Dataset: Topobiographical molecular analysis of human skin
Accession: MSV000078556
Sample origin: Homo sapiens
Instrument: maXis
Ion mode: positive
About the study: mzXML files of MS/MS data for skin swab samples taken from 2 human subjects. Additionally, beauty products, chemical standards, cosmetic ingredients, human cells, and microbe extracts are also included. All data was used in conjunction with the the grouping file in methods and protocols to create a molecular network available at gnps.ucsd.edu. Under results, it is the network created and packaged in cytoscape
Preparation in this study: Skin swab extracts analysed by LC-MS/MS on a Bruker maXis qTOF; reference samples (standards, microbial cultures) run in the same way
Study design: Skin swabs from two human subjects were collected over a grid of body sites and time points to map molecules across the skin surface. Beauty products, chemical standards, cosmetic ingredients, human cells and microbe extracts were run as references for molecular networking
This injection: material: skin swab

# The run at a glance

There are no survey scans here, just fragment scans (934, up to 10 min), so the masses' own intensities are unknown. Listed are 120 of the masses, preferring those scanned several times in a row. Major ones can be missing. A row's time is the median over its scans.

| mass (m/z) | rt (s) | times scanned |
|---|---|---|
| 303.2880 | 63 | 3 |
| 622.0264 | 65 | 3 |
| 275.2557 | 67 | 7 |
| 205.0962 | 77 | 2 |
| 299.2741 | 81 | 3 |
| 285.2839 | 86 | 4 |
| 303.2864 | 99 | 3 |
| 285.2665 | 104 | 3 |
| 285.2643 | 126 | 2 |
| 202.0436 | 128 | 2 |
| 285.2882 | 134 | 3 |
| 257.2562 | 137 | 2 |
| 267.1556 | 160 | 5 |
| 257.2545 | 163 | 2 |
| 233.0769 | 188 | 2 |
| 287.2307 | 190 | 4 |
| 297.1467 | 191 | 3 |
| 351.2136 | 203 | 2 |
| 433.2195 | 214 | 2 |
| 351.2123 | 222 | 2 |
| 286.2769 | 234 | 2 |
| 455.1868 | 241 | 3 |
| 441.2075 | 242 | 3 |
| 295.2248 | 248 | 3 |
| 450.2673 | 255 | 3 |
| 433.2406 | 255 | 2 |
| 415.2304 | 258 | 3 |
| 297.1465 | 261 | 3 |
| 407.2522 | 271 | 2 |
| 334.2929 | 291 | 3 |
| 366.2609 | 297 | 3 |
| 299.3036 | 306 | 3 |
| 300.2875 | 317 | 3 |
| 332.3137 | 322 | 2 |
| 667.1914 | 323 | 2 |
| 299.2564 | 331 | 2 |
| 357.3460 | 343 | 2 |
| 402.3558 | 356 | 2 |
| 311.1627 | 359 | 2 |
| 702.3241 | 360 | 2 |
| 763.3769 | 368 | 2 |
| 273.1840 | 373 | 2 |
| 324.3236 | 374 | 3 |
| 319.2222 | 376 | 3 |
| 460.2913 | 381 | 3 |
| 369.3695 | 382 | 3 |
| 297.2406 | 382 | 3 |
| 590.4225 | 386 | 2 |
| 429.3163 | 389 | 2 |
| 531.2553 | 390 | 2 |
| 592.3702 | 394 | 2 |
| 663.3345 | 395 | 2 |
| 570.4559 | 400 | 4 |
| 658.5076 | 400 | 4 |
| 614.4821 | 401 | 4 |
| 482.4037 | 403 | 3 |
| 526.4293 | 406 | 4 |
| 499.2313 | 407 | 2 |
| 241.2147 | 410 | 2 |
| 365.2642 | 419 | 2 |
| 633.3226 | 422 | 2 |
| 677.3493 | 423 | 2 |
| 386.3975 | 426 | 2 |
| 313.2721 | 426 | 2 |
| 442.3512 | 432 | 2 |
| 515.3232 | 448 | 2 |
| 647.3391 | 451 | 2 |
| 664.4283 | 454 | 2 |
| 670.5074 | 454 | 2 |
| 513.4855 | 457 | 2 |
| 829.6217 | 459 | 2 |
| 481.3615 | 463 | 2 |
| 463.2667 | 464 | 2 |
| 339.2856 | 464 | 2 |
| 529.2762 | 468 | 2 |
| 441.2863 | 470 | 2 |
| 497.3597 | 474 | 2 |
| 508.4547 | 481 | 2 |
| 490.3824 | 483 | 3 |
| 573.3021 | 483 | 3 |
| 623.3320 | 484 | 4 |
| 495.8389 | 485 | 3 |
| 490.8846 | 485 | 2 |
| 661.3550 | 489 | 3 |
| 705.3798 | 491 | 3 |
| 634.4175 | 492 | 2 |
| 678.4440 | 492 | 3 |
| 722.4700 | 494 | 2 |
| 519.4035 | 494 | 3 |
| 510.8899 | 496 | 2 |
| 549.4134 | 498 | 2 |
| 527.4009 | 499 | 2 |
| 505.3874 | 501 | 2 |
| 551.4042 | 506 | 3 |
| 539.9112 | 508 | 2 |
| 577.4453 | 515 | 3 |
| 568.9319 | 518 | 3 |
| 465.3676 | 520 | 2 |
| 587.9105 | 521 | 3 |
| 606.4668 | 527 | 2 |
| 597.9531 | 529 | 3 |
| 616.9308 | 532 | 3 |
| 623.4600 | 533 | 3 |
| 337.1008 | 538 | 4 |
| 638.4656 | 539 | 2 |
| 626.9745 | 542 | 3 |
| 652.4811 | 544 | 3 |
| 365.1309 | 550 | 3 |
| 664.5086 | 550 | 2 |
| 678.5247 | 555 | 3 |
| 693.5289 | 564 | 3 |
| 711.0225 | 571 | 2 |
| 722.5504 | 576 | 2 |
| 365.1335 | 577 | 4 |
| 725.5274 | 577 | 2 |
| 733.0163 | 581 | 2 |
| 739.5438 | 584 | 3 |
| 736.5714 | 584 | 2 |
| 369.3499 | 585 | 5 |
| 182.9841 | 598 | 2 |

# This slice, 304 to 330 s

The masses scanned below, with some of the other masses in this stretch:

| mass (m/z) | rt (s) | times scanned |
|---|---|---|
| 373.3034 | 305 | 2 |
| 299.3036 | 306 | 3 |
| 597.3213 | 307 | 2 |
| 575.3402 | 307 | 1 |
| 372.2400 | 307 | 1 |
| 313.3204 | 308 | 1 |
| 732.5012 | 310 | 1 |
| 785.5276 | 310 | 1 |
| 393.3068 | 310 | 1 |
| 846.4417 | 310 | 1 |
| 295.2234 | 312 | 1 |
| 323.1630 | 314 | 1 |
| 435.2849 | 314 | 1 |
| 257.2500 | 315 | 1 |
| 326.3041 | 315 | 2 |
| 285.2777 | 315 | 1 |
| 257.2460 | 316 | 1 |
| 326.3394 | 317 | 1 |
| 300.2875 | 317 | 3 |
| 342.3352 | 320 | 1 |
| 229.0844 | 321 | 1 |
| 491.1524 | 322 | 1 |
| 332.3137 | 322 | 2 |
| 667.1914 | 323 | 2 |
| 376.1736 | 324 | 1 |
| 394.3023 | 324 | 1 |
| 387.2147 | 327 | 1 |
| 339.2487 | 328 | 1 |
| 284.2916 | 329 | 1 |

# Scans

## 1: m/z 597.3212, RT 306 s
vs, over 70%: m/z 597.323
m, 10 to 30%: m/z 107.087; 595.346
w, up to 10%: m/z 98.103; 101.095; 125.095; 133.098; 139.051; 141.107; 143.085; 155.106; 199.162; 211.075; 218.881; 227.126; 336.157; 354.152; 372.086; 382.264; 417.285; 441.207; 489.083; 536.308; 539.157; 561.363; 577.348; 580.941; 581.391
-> The ion is C29H50NaO11+. Another ion of the same compound would help confirm this.

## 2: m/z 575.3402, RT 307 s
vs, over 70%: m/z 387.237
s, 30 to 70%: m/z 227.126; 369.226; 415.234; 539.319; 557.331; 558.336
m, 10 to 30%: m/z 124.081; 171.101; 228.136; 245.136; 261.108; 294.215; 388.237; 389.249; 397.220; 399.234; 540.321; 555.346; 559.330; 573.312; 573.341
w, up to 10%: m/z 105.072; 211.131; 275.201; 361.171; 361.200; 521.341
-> Likely formula C29H50O11 ([M+H]+, ion C29H51O11+). Estimated probability 0.89.
Peak assignments:
m/z 171.101 C9H15O3+
m/z 211.131 C12H19O3+
m/z 227.126 C12H19O4+
m/z 245.136 C12H21O5+
m/z 261.108 C15H17O4+
m/z 275.201 C18H27O2+
m/z 361.171 C13H29O11+
m/z 369.226 C20H33O6+
m/z 387.237 C20H35O7+
m/z 389.249 C20H37O7+
m/z 397.220 C21H33O7+
m/z 399.234 C21H35O7+
m/z 415.234 C21H35O8+
m/z 539.319 C29H47O9+ loss of 2 H2O
m/z 557.331 C29H49O10+ loss of H2O

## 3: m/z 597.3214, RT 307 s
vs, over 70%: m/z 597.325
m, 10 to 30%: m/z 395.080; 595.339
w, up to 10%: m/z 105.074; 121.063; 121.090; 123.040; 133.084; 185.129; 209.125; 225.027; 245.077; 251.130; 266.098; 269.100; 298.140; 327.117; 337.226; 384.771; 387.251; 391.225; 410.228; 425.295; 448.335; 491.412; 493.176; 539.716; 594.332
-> Appears at about the same time as scan 2, and the two masses fit one molecule, C29H50O11, as [M+H]+ there and [M+Na]+ here. That would make the ion C29H50NaO11+.

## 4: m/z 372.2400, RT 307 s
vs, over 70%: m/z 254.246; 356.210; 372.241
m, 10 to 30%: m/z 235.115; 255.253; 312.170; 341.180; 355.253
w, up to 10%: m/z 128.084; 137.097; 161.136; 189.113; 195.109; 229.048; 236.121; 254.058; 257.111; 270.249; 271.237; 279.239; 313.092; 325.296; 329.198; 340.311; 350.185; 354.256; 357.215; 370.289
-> Best ion formula, uncertain: C25H30N3+. This scan alone may not settle the call.

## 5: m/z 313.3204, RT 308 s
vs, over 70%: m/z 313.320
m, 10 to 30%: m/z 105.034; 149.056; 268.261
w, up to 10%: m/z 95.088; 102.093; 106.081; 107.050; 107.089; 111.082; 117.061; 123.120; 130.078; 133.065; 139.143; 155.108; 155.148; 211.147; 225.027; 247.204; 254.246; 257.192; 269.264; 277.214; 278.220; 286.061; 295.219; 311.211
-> Best ion formula, uncertain: C19H41N2O+. This scan alone may not settle the call.

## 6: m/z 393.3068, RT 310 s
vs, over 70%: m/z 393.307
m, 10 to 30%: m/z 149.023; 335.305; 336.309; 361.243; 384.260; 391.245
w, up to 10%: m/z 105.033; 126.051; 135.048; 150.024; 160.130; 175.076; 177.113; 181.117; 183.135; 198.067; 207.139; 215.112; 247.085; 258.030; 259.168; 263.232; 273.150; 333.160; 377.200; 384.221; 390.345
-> Best ion formula, uncertain: C21H42N2NaO3+. Another ion of the same compound would help confirm this.

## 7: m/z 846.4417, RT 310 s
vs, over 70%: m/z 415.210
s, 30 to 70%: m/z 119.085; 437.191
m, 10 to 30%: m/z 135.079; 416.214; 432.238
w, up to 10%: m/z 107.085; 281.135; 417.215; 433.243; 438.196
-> Best ion formula, uncertain: C48H64NO12+. Another ion of the same compound would help confirm this. Estimated probability 0.72.
Peak assignments:
m/z 107.085 C8H11+
m/z 119.085 C9H11+
m/z 135.079 C9H11O+
m/z 281.135 C15H21O5+

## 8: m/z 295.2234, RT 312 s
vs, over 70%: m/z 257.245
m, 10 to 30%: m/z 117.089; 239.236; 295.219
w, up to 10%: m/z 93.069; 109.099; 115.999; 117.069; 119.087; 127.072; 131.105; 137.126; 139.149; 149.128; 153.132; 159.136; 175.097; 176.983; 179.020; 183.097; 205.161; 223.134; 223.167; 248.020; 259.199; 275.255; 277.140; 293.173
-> Best ion formula, uncertain: C18H31O3+. This scan alone may not settle the call. Some main peaks are unassigned, so the spectrum may be mixed.

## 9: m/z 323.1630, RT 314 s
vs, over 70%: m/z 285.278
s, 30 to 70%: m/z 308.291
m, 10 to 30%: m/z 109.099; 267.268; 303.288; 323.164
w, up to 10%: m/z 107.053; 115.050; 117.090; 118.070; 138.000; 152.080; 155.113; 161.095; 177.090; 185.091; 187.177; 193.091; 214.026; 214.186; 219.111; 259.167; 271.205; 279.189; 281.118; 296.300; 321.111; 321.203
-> Best ion formula, uncertain: C21H23O3+. This scan alone may not settle the call. Some main peaks are unassigned, so the spectrum may be mixed.

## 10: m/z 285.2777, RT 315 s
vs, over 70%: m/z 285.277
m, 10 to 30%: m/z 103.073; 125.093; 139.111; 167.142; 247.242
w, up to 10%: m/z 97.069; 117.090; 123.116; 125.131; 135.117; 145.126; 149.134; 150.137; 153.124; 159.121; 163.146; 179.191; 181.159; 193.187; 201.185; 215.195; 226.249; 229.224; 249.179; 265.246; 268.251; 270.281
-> Best ion formula, uncertain: C18H37O2+.

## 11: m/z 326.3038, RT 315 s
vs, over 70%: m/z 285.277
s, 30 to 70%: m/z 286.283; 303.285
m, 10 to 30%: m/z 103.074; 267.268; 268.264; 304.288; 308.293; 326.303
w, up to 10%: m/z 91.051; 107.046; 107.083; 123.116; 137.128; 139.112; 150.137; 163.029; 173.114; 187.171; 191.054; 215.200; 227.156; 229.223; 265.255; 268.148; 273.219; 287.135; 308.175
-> Best ion formula, uncertain: C20H40NO2+. Estimated probability 0.78.
Peak assignments:
m/z 103.074 C5H11O2+
m/z 123.116 C9H15+
m/z 139.112 C9H15O+
m/z 215.200 C13H27O2+
m/z 267.268 C18H35O+ loss of C2H5NO
m/z 268.264 C17H34NO+ loss of C3H6O
m/z 285.277 C18H37O2+ loss of C2H3N
m/z 308.293 C20H38NO+ loss of H2O
m/z 326.303 C20H40NO2+ (precursor)

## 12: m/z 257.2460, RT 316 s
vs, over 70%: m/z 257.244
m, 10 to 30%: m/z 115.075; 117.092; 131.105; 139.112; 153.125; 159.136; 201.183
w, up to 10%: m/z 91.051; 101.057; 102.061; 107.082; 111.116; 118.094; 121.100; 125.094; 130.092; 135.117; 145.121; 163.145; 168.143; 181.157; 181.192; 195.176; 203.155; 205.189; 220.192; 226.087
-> Best ion formula, uncertain: C16H33O2+. Estimated probability 0.66.
Peak assignments:
m/z 101.057 C5H9O2+
m/z 111.116 C8H15+
m/z 115.075 C6H11O2+
m/z 117.092 C6H13O2+
m/z 121.100 C9H13+
m/z 125.094 C8H13O+
m/z 131.105 C7H15O2+
m/z 135.117 C10H15+
m/z 139.112 C9H15O+
m/z 145.121 C8H17O2+
m/z 159.136 C9H19O2+ loss of C7H14
m/z 181.192 C13H25+ loss of C3H8O2
m/z 201.183 C12H25O2+ loss of C4H8
m/z 257.244 C16H33O2+ (precursor)

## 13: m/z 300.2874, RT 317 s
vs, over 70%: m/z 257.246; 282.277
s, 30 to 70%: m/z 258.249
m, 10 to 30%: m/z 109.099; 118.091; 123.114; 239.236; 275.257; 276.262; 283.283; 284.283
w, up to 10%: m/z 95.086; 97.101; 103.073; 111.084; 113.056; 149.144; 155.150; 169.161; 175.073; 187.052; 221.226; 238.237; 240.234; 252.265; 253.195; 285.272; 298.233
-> Best ion formula, uncertain: C18H38NO2+. Estimated probability 0.81.
Peak assignments:
m/z 95.086 C7H11+
m/z 97.101 C7H13+
m/z 103.073 C5H11O2+
m/z 221.226 C16H29+
m/z 239.236 C16H31O+ loss of C2H7NO
m/z 240.234 C15H30NO+ loss of C3H8O
m/z 252.265 C17H34N+ loss of CH4O2
m/z 257.246 C16H33O2+ loss of C2H5N
m/z 282.277 C18H36NO+ loss of H2O

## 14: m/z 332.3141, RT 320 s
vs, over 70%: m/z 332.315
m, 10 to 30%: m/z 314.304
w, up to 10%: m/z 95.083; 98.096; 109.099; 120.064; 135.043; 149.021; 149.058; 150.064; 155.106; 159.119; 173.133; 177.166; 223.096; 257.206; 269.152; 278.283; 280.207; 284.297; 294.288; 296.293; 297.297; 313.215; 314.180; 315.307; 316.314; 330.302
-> Best ion formula, uncertain: C19H42NO3+. This scan alone may not settle the call.

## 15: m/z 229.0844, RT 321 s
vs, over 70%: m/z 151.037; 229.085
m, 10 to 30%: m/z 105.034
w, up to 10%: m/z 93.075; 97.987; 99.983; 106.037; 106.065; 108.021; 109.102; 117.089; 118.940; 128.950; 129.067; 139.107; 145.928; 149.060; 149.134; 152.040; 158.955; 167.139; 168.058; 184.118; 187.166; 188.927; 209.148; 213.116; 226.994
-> Likely formula C14H12O3 ([M+H]+, ion C14H13O3+). Estimated probability 0.84.
Peak assignments:
m/z 105.034 C7H5O+
m/z 149.060 C9H9O2+ loss of C5H4O
m/z 151.037 C8H7O3+ loss of C6H6
m/z 229.085 C14H13O3+ (precursor)
Structure candidates for C14H12O3 [M+H]+, most likely first:
oxybenzone, COc1ccc(C(=O)c2ccccc2)c(O)c1, p=24%
none of these, p=76%

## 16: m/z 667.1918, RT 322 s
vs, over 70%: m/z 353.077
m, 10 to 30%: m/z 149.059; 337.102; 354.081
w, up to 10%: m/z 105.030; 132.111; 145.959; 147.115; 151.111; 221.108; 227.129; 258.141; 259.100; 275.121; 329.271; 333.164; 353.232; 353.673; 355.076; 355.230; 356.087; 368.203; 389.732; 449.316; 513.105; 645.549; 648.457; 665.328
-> Best ion formula, uncertain: C32H36NaO14+. This scan alone may not settle the call. Estimated probability 0.76.
Peak assignments:
m/z 105.030 C5H6NaO+
m/z 149.059 C9H9O2+
m/z 151.111 C10H15O+
m/z 227.129 C12H19O4+
m/z 259.100 C8H19O9+
m/z 275.121 C14H20NaO4+
m/z 513.105 C25H21O12+

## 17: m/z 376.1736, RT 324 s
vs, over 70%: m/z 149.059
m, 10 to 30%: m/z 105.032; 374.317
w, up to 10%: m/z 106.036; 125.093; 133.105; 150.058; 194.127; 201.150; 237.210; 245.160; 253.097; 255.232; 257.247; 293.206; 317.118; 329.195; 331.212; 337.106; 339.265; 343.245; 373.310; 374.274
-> [M+NH4]+ of C20H22O6, probably Triethylene glycol dibenzoate, O=C(OCCOCCOCCOC(=O)c1ccccc1)c1ccccc1. This scan alone may not settle the call. Estimated probability 0.86.
Peak assignments:
m/z 105.032 C7H5O+ benzoyl
m/z 149.059 C9H9O2+ (*CCOC(=O)c1ccccc1)
Structure candidates for C20H22O6 [M+NH4]+, most likely first:
Triethylene glycol dibenzoate, O=C(OCCOCCOCCOC(=O)c1ccccc1)c1ccccc1, p=86%
none of these, p=14%

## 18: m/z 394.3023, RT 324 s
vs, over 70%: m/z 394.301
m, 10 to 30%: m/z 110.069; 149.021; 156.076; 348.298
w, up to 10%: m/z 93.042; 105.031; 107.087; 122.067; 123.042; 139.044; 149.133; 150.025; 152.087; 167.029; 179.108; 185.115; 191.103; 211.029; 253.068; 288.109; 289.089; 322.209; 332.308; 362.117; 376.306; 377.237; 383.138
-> Best ion formula, uncertain: C22H40N3O3+. This scan alone may not settle the call.

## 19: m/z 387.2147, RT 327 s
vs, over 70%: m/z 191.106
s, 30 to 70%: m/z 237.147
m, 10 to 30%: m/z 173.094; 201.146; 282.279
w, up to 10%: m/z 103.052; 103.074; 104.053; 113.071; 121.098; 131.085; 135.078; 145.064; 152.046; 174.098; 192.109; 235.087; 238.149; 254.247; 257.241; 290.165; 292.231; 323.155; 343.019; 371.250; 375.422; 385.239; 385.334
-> Tentatively CCOCC(O)COc1ccc(C(C)(C)c2ccc(OCC3CO3)cc2)cc1 (C23H30O5, [M+H]+). Estimated probability 0.69.
Peak assignments:
m/z 103.052 C8H7+
m/z 103.074 C5H11O2+
m/z 131.085 C10H11+
m/z 135.078 C9H11O+
m/z 145.064 C10H9O+
m/z 173.094 C12H13O+
m/z 191.106 C12H15O2+
m/z 201.146 C11H21O3+
m/z 237.147 C14H21O3+
Structure candidates for C23H30O5 [M+H]+, most likely first:
CCOCC(O)COc1ccc(C(C)(C)c2ccc(OCC3CO3)cc2)cc1, p=69%
none of these, p=31%

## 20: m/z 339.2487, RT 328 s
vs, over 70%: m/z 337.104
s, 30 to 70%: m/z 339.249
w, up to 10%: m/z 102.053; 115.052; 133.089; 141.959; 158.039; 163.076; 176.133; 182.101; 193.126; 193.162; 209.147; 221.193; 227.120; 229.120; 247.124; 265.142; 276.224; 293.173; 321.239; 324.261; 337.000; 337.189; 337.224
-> Best ion formula, uncertain: C18H36NaO4+. This scan alone may not settle the call. Some main peaks are unassigned, so the spectrum may be mixed.

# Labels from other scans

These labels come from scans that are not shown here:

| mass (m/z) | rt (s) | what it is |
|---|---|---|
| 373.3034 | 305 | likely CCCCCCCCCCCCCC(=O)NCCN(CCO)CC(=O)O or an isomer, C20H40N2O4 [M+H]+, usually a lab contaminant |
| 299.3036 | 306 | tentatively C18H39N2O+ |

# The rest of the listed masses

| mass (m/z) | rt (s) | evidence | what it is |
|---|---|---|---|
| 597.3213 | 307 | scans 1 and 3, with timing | probably [M+Na]+ of the molecule that gives 575.3402 (C29H50O11) |
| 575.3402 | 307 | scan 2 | probably C29H50O11 [M+H]+ |
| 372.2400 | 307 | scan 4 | tentatively C25H30N3+ |
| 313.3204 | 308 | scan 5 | tentatively C19H41N2O+ |
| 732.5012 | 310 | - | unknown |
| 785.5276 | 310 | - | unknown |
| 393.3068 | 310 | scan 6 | tentatively C21H42N2NaO3+ |
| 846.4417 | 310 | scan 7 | tentatively C48H64NO12+ |
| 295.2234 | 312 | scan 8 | tentatively C18H31O3+ (the spectrum may be mixed) |
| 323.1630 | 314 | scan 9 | tentatively C21H23O3+ (the spectrum may be mixed) |
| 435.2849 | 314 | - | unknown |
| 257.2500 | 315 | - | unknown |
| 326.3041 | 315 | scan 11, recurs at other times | tentatively C20H40NO2+ (perhaps background, or a peak's tail) |
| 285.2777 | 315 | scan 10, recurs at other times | tentatively C18H37O2+ (perhaps background, or a peak's tail) |
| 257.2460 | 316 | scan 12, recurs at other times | tentatively C16H33O2+ (perhaps background, or a peak's tail) |
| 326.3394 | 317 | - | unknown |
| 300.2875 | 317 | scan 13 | tentatively C18H38NO2+ |
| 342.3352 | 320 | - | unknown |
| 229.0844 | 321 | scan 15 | probably C14H12O3 [M+H]+ |
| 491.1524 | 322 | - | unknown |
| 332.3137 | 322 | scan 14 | tentatively C19H42NO3+ |
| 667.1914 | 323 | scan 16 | tentatively C32H36NaO14+ |
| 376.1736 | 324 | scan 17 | likely Triethylene glycol dibenzoate, C20H22O6 [M+NH4]+, usually a lab contaminant |
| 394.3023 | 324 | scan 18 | tentatively C22H40N3O3+ |
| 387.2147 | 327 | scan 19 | tentatively CCOCC(O)COc1ccc(C(C)(C)c2ccc(OCC3CO3)cc2)cc1, C23H30O5 [M+H]+ |
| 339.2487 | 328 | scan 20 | tentatively C18H36NaO4+ (the spectrum may be mixed) |
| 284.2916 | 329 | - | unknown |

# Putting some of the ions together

- At 307 s, 2 masses probably come from one molecule, C29H50O11: 575.3402 [M+H]+ and 597.3213 [M+Na]+.